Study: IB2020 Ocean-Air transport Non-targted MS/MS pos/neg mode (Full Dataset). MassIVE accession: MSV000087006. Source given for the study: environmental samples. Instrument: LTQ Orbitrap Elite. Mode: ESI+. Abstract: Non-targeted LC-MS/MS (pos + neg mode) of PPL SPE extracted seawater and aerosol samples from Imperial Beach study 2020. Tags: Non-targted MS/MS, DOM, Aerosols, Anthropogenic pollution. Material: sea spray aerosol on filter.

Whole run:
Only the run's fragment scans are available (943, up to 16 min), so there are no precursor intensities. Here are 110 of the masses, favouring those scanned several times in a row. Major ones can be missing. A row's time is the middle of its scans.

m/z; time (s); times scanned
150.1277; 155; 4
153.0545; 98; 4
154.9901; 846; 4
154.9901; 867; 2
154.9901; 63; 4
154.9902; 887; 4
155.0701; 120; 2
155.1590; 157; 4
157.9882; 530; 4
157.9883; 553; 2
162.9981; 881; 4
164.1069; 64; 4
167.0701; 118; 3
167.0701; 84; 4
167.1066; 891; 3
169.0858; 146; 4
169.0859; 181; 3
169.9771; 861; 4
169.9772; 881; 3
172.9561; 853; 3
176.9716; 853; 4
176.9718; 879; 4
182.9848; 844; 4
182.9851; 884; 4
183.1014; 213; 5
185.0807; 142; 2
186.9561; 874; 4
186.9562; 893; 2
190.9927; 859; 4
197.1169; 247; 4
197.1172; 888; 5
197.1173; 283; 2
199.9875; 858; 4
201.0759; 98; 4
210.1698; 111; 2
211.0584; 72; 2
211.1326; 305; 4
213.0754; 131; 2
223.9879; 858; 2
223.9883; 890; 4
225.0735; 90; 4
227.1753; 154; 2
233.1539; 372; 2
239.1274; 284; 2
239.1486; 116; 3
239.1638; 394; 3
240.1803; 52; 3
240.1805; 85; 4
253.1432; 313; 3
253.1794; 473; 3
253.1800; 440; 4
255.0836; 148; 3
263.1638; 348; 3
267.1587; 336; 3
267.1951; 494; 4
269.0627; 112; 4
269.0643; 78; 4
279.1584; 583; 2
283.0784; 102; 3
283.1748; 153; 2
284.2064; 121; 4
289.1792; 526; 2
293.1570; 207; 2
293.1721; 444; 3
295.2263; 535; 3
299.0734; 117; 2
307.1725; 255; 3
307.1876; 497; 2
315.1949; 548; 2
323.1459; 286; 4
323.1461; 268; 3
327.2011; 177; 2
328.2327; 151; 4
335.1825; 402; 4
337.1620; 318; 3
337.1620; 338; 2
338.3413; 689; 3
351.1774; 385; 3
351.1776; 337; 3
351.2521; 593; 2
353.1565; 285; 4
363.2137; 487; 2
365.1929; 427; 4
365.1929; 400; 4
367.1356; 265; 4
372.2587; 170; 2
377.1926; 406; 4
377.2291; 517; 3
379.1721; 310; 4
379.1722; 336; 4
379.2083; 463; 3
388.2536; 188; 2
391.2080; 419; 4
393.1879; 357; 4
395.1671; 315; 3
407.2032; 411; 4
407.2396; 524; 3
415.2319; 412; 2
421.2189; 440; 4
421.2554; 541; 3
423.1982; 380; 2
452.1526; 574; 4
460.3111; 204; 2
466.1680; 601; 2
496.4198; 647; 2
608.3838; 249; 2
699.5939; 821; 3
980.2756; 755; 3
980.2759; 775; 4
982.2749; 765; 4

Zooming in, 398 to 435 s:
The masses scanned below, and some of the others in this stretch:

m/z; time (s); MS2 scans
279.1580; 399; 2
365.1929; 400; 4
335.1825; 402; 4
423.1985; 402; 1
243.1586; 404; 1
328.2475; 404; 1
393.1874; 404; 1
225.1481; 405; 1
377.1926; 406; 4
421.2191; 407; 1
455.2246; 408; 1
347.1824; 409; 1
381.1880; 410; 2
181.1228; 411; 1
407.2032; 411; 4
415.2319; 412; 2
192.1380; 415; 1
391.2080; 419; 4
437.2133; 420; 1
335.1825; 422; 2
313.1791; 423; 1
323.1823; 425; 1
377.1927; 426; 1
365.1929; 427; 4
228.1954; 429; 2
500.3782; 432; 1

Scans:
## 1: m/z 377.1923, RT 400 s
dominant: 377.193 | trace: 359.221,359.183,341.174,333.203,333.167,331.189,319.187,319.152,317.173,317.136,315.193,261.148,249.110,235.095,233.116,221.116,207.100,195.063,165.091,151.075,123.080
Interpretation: Best ion formula, uncertain: C19H30NaO6+.
Peaks: 123.080 C8H11O+; 151.075 C9H11O2+; 165.091 C10H13O2+; 195.063 C8H12NaO4+; 207.100 C12H15O3+; 221.116 C13H17O3+; 233.116 C14H17O3+; 235.095 C13H15O4+; 261.148 C16H21O3+; 315.193 C18H28NaO3+ (CH2O3 lost); 319.187 C17H28NaO4+ (C2H2O2 lost); 333.167 C17H26NaO5+ (C2H4O lost); 333.203 C18H30NaO4+ (CO2 lost); 359.183 C19H28NaO5+ (H2O lost); 377.193 precursor

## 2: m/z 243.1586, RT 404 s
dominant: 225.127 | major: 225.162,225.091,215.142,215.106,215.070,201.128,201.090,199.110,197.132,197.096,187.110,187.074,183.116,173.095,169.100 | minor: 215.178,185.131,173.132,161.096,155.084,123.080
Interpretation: Best ion formula, uncertain: C13H23O4+. This ion alone may not settle the call.

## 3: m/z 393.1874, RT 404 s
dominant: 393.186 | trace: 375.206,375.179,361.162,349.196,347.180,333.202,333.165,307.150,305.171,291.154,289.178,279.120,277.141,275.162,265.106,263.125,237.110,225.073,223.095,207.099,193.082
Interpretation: Best ion formula, uncertain: C19H30NaO7+.
Peaks: 193.082 C9H14NaO3+; 207.099 C10H16NaO3+; 225.073 C9H14NaO5+; 237.110 C11H18NaO4+; 263.125 C13H20NaO4+; 265.106 C14H17O5+; 275.162 C15H24NaO3+; 277.141 C14H22NaO4+; 279.120 C13H20NaO5+; 305.171 C16H26NaO4+ (C3H4O3 lost); 307.150 C15H24NaO5+ (C4H6O2 lost); 333.165 C17H26NaO5+ (C2H4O2 lost); 361.162 C18H26NaO6+ (CH4O lost); 393.186 precursor

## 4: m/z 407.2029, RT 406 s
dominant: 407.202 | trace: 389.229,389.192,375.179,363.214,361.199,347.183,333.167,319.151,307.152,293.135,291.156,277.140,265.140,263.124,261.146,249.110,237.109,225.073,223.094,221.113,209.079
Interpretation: Best ion formula, uncertain: C20H32NaO7+.
Peaks: 209.079 C9H14NaO4+; 221.113 C11H18NaO3+; 223.094 C10H16NaO4+; 225.073 C9H14NaO5+; 237.109 C11H18NaO4+; 261.146 C14H22NaO3+; 263.124 C13H20NaO4+; 265.140 C13H22NaO4+; 277.140 C14H22NaO4+; 291.156 C15H24NaO4+; 293.135 C14H22NaO5+; 307.152 C15H24NaO5+; 319.151 C16H24NaO5+ (C4H8O2 lost); 333.167 C17H26NaO5+ (C3H6O2 lost); 347.183 C18H28NaO5+ (C2H4O2 lost); 363.214 C19H32NaO5+ (CO2 lost); 389.192 C20H30NaO6+ (H2O lost); 407.202 precursor

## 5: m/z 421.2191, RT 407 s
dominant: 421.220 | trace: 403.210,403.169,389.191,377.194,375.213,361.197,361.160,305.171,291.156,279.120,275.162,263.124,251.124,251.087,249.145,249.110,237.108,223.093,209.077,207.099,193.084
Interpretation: Ion C21H34NaO7+, likely [M+Na]+ of C21H34O7; structure open.
Peaks: 207.099 C10H16NaO3+; 209.077 C9H14NaO4+; 223.093 C10H16NaO4+; 237.108 C11H18NaO4+; 249.110 C12H18NaO4+; 249.145 C13H22NaO3+; 251.124 C12H20NaO4+; 263.124 C13H20NaO4+; 279.120 C13H20NaO5+; 291.156 C15H24NaO4+; 305.171 C16H26NaO4+; 361.160 C18H26NaO6+ (C3H8O lost); 361.197 C19H30NaO5+ (C2H4O2 lost); 375.213 C20H32NaO5+ (CH2O2 lost); 421.220 precursor

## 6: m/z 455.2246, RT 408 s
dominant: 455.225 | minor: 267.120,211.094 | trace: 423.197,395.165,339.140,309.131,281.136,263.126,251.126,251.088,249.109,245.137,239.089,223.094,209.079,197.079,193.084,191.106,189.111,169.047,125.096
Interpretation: Best ion formula, uncertain: C21H36NaO9+.
Peaks: 189.111 C9H17O4+; 211.094 C9H16NaO4+; 245.137 C12H21O5+; 267.120 C12H20NaO5+; 309.131 C14H22NaO6+; 455.225 precursor

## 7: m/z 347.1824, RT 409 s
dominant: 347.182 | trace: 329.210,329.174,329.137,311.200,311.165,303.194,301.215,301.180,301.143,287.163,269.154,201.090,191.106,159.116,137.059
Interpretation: Best ion formula, uncertain: C18H28NaO5+. This ion alone may not settle the call.

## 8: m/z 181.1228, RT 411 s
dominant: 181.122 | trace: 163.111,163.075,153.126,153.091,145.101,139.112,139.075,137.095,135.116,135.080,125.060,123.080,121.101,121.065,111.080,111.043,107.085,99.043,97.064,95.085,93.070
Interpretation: The ion is C11H17O2+.
Ranked candidates for C11H16O2 [M+H]+: Dihydroactinidiolide, CC1(C)CCCC2(C)OC(=O)C=C12: 0.27; 4,4-dimethyl-2-(2-oxopropyl)cyclohex-2-en-1-one, CC(=O)CC1=CC(C)(C)CCC1=O: 0.03; not listed: 0.70
Peaks: 93.070 C7H9+ (C4H8O2 lost); 95.085 C7H11+ (C4H6O2 lost); 97.064 C6H9O+ (C5H8O lost); 99.043 C5H7O2+ (C6H10 lost); 107.085 C8H11+ (C3H6O2 lost); 111.043 C6H7O2+ (C5H10 lost); 111.080 C7H11O+ (C4H6O lost); 121.065 C8H9O+ (C3H8O lost); 121.101 C9H13+ (C2H4O2 lost); 123.080 C8H11O+ (C3H6O lost); 125.060 C7H9O2+ (C4H8 lost); 135.080 C9H11O+ (C2H6O lost); 135.116 C10H15+ (CH2O2 lost); 137.095 C9H13O+ (C2H4O lost); 139.075 C8H11O2+ (C3H6 lost); 139.112 C9H15O+ (C2H2O lost); 145.101 C11H13+ (2 H2O lost); 153.091 C9H13O2+ (C2H4 lost); 153.126 C10H17O+ (CO lost); 163.111 C11H15O+ (H2O lost); 181.122 precursor

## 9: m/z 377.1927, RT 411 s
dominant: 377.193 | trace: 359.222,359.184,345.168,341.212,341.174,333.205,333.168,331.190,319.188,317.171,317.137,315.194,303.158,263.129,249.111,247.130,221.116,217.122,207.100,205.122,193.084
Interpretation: Best ion formula, uncertain: C19H30NaO6+. This scan alone may not settle the call.

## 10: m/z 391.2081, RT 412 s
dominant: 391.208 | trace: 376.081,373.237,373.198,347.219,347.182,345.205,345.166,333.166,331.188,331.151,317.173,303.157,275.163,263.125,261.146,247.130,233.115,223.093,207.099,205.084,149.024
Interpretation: Ion C20H32NaO6+, likely [M+Na]+ of C20H32O6; structure open.
Ranked candidates for C20H32O6 [M+Na]+: Platenolide A, CCC1CC(C)C(=O)C=CC=CCC(C)OC(=O)CC(O)C(OC)C1O: 0.19; Picronolide, CCC1OC(=O)C(C)C(=O)C(C)C(O)C(C)CC(C)C(=O)C=CC1(C)O: 0.06; 18-hydroxythromboxane A2, CCC(O)CCC(O)C=CC1OC2CC(O2)C1CC=CCCCC(=O)O: 0.05; not listed: 0.70
Peaks: 149.024 C8H5O3+; 207.099 C10H16NaO3+; 223.093 C10H16NaO4+; 247.130 C13H20NaO3+; 261.146 C14H22NaO3+; 263.125 C13H20NaO4+; 275.163 C17H23O3+; 303.157 C16H24NaO4+ (C4H8O2 lost); 331.151 C17H24NaO5+ (C3H8O lost); 333.166 C17H26NaO5+ (C3H6O lost); 345.166 C18H26NaO5+ (C2H6O lost); 347.182 C18H28NaO5+ (C2H4O lost); 347.219 C19H32NaO4+ (CO2 lost); 373.198 C20H30NaO5+ (H2O lost); 391.208 precursor

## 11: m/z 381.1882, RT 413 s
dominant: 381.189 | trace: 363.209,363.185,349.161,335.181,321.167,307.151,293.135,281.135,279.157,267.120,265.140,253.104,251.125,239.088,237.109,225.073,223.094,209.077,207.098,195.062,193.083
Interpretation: Best ion formula, uncertain: C18H30NaO7+.
Peaks: 193.083 C9H14NaO3+; 195.062 C8H12NaO4+; 207.098 C10H16NaO3+; 209.077 C9H14NaO4+; 223.094 C10H16NaO4+; 225.073 C9H14NaO5+; 237.109 C11H18NaO4+; 239.088 C10H16NaO5+; 251.125 C12H20NaO4+; 253.104 C11H18NaO5+; 265.140 C13H22NaO4+; 267.120 C12H20NaO5+; 279.157 C14H24NaO4+; 281.135 C13H22NaO5+; 293.135 C14H22NaO5+ (C4H8O2 lost); 307.151 C15H24NaO5+ (C3H6O2 lost); 321.167 C16H26NaO5+ (C2H4O2 lost); 335.181 C17H28NaO5+ (CH2O2 lost); 349.161 C17H26NaO6+ (CH4O lost); 381.189 precursor

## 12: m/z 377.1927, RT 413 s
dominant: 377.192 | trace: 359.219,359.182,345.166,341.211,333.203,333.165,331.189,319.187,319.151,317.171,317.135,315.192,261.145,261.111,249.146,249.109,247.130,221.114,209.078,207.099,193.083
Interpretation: Best ion formula, uncertain: C19H30NaO6+.
Peaks: 193.083 C9H14NaO3+; 207.099 C10H16NaO3+; 209.078 C9H14NaO4+; 221.114 C11H18NaO3+; 247.130 C13H20NaO3+; 249.109 C12H18NaO4+; 249.146 C13H22NaO3+; 261.145 C14H22NaO3+; 315.192 C18H28NaO3+ (CH2O3 lost); 317.135 C16H22NaO5+ (C3H8O lost); 317.171 C17H26NaO4+ (C2H4O2 lost); 319.151 C16H24NaO5+ (C3H6O lost); 319.187 C17H28NaO4+ (C2H2O2 lost); 333.203 C18H30NaO4+ (CO2 lost); 345.166 C18H26NaO5+ (CH4O lost); 359.182 C19H28NaO5+ (H2O lost); 377.192 precursor

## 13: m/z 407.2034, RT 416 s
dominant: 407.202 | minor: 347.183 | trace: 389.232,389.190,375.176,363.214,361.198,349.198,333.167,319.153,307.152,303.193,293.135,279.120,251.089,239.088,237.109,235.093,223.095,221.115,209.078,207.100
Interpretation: Best ion formula, uncertain: C20H32NaO7+.
Peaks: 209.078 C9H14NaO4+; 221.115 C11H18NaO3+; 235.093 C11H16NaO4+; 237.109 C11H18NaO4+; 239.088 C10H16NaO5+; 251.089 C11H16NaO5+; 279.120 C13H20NaO5+; 293.135 C14H22NaO5+; 303.193 C17H28NaO3+; 307.152 C15H24NaO5+; 319.153 C18H23O5+; 333.167 C17H26NaO5+ (C3H6O2 lost); 347.183 C18H28NaO5+ (C2H4O2 lost); 349.198 C18H30NaO5+ (C2H2O2 lost); 361.198 C19H30NaO5+ (CH2O2 lost); 363.214 C19H32NaO5+ (CO2 lost); 375.176 C19H28NaO6+ (CH4O lost); 407.202 precursor

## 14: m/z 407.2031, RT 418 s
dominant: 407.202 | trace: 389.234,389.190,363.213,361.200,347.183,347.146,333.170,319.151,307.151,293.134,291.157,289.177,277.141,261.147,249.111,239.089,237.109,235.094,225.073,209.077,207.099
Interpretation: Best ion formula, uncertain: C20H32NaO7+.
Peaks: 207.099 C10H16NaO3+; 209.077 C9H14NaO4+; 225.073 C9H14NaO5+; 235.094 C11H16NaO4+; 237.109 C11H18NaO4+; 239.089 C10H16NaO5+; 249.111 C14H17O4+; 261.147 C16H21O3+; 289.177 C16H26NaO3+; 291.157 C15H24NaO4+; 293.134 C14H22NaO5+; 307.151 C15H24NaO5+; 319.151 C16H24NaO5+ (C4H8O2 lost); 347.146 C17H24NaO6+ (C3H8O lost); 363.213 C19H32NaO5+ (CO2 lost); 407.202 precursor

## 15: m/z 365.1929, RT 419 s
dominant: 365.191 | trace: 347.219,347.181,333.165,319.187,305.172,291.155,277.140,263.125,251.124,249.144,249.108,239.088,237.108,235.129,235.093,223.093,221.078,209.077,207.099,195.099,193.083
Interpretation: Ion C18H30NaO6+, likely [M+Na]+ of C18H30O6; structure open.
Peaks: 193.083 C9H14NaO3+; 195.099 C9H16NaO3+; 207.099 C10H16NaO3+; 209.077 C9H14NaO4+; 221.078 C10H14NaO4+; 223.093 C10H16NaO4+; 235.093 C11H16NaO4+; 235.129 C12H20NaO3+; 239.088 C10H16NaO5+; 249.108 C12H18NaO4+; 251.124 C12H20NaO4+; 263.125 C13H20NaO4+; 277.140 C14H22NaO4+ (C4H8O2 lost); 305.172 C16H26NaO4+ (C2H4O2 lost); 319.187 C17H28NaO4+ (CH2O2 lost); 347.181 C18H28NaO5+ (H2O lost); 365.191 precursor

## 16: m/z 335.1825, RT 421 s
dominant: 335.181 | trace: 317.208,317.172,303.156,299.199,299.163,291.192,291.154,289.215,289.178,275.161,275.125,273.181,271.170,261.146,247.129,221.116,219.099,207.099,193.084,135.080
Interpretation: Best ion formula, uncertain: C17H28NaO5+. This scan alone may not settle the call.
Peaks: 135.080 C9H11O+; 193.084 C9H14NaO3+; 207.099 C10H16NaO3+; 219.099 C11H16NaO3+; 221.116 C13H17O3+; 247.129 C13H20NaO3+ (C4H8O2 lost); 261.146 C14H22NaO3+ (C3H6O2 lost); 273.181 C16H26NaO2+ (CH2O3 lost); 275.125 C14H20NaO4+ (C3H8O lost); 275.161 C15H24NaO3+ (C2H4O2 lost); 291.192 C16H28NaO3+ (CO2 lost); 303.156 C16H24NaO4+ (CH4O lost); 317.172 C17H26NaO4+ (H2O lost); 335.181 precursor

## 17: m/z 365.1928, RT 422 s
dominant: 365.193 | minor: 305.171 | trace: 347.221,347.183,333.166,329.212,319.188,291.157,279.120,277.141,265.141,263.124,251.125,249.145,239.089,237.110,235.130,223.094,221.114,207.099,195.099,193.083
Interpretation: Ion C18H30NaO6+, likely [M+Na]+ of C18H30O6; structure open.
Peaks: 193.083 C9H14NaO3+; 195.099 C9H16NaO3+; 207.099 C10H16NaO3+; 221.114 C11H18NaO3+; 223.094 C10H16NaO4+; 235.130 C12H20NaO3+; 237.110 C11H18NaO4+; 239.089 C10H16NaO5+; 249.145 C13H22NaO3+; 251.125 C12H20NaO4+; 263.124 C13H20NaO4+; 265.141 C13H22NaO4+; 277.141 C14H22NaO4+ (C4H8O2 lost); 279.120 C13H20NaO5+ (C5H10O lost); 305.171 C16H26NaO4+ (C2H4O2 lost); 319.188 C17H28NaO4+ (CH2O2 lost); 333.166 C17H26NaO5+ (CH4O lost); 347.183 C18H28NaO5+ (H2O lost); 365.193 precursor

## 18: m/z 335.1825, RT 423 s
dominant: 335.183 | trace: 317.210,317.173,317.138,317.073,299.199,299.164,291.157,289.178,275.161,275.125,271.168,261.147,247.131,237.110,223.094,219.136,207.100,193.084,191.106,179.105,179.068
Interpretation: Best ion formula, uncertain: C17H28NaO5+. This scan alone may not settle the call.

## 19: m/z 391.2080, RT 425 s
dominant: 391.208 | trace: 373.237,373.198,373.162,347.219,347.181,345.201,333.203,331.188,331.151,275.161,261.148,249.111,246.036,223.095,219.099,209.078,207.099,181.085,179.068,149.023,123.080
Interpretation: Ion C20H32NaO6+, likely [M+Na]+ of C20H32O6; structure open.
Peaks: 123.080 C8H11O+; 149.023 C8H5O3+; 179.068 C8H12NaO3+; 181.085 C10H13O3+; 207.099 C10H16NaO3+; 209.078 C9H14NaO4+; 219.099 C11H16NaO3+; 223.095 C12H15O4+; 249.111 C14H17O4+; 261.148 C16H21O3+; 275.161 C15H24NaO3+; 331.151 C17H24NaO5+ (C3H8O lost); 331.188 C18H28NaO4+ (C2H4O2 lost); 333.203 C18H30NaO4+ (C2H2O2 lost); 347.181 C18H28NaO5+ (C2H4O lost); 347.219 C19H32NaO4+ (CO2 lost); 373.198 C20H30NaO5+ (H2O lost); 391.208 precursor

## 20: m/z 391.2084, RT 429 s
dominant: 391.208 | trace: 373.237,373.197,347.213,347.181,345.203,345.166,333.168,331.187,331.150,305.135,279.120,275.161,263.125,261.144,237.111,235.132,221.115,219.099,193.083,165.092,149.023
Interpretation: Ion C20H32NaO6+, likely [M+Na]+ of C20H32O6; structure open.
Ranked candidates for C20H32O6 [M+Na]+: Platenolide A, CCC1CC(C)C(=O)C=CC=CCC(C)OC(=O)CC(O)C(OC)C1O: 0.31; Picronolide, CCC1OC(=O)C(C)C(=O)C(C)C(O)C(C)CC(C)C(=O)C=CC1(C)O: 0.06; CC(CCCC1(C)OCC2(CC(=O)O)CCC1O2)C(=O)C=CC(C)(C)O: 0.05; not listed: 0.58
Peaks: 149.023 C8H5O3+; 193.083 C9H14NaO3+; 219.099 C11H16NaO3+; 221.115 C11H18NaO3+; 235.132 C14H19O3+; 237.111 C13H17O4+; 261.144 C14H22NaO3+; 263.125 C13H20NaO4+; 275.161 C15H24NaO3+; 279.120 C13H20NaO5+; 305.135 C15H22NaO5+ (C5H10O lost); 331.150 C17H24NaO5+ (C3H8O lost); 331.187 C18H28NaO4+ (C2H4O2 lost); 345.166 C18H26NaO5+ (C2H6O lost); 345.203 C19H30NaO4+ (CH2O2 lost); 373.197 C20H30NaO5+ (H2O lost); 391.208 precursor

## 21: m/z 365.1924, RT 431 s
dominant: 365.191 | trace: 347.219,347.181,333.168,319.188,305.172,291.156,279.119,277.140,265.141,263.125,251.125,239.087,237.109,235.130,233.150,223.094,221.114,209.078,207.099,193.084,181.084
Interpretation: Ion C18H30NaO6+, likely [M+Na]+ of C18H30O6; structure open. This scan alone may not settle the call.
Peaks: 193.084 C9H14NaO3+; 207.099 C10H16NaO3+; 209.078 C9H14NaO4+; 221.114 C11H18NaO3+; 223.094 C10H16NaO4+; 233.150 C13H22NaO2+; 235.130 C12H20NaO3+; 237.109 C11H18NaO4+; 239.087 C10H16NaO5+; 251.125 C12H20NaO4+; 263.125 C13H20NaO4+; 265.141 C13H22NaO4+; 277.140 C14H22NaO4+ (C4H8O2 lost); 279.119 C13H20NaO5+ (C5H10O lost); 291.156 C15H24NaO4+ (C3H6O2 lost); 305.172 C16H26NaO4+ (C2H4O2 lost); 347.181 C18H28NaO5+ (H2O lost); 365.191 precursor

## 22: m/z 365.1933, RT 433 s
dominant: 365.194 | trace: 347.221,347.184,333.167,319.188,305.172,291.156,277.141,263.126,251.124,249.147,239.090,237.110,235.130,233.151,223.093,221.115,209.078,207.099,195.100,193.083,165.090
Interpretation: Best ion formula, uncertain: C18H30NaO6+.
Peaks: 165.090 C10H13O2+; 193.083 C9H14NaO3+; 207.099 C10H16NaO3+; 209.078 C9H14NaO4+; 221.115 C11H18NaO3+; 223.093 C10H16NaO4+; 233.151 C13H22NaO2+; 235.130 C12H20NaO3+; 237.110 C11H18NaO4+; 249.147 C15H21O3+; 251.124 C12H20NaO4+; 263.126 C15H19O4+; 277.141 C14H22NaO4+ (C4H8O2 lost); 291.156 C15H24NaO4+ (C3H6O2 lost); 305.172 C16H26NaO4+ (C2H4O2 lost); 333.167 C17H26NaO5+ (CH4O lost); 365.194 precursor

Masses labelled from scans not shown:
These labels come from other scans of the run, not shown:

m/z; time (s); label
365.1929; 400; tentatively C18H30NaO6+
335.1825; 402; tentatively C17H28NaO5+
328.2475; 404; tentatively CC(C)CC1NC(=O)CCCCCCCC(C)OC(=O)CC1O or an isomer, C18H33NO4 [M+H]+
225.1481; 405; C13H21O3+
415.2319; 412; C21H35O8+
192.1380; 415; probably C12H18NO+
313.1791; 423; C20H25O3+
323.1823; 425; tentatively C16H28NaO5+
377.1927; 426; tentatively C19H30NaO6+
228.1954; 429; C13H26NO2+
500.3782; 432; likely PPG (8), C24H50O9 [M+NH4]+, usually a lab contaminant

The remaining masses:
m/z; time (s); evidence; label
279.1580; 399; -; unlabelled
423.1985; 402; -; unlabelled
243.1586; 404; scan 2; tentatively C13H23O4+
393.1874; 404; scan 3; tentatively C19H30NaO7+
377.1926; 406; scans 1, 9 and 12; tentatively C19H30NaO6+
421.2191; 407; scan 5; probably C21H34O7 [M+Na]+
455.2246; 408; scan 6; tentatively C21H36NaO9+
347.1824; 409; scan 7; tentatively C18H28NaO5+
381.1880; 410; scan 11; tentatively C18H30NaO7+
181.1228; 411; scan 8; C11H17O2+
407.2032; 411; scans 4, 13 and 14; tentatively C20H32NaO7+
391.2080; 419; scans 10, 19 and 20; probably C20H32O6 [M+Na]+
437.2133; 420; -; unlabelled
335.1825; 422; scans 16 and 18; tentatively C17H28NaO5+
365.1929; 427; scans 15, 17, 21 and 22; probably C18H30O6 [M+Na]+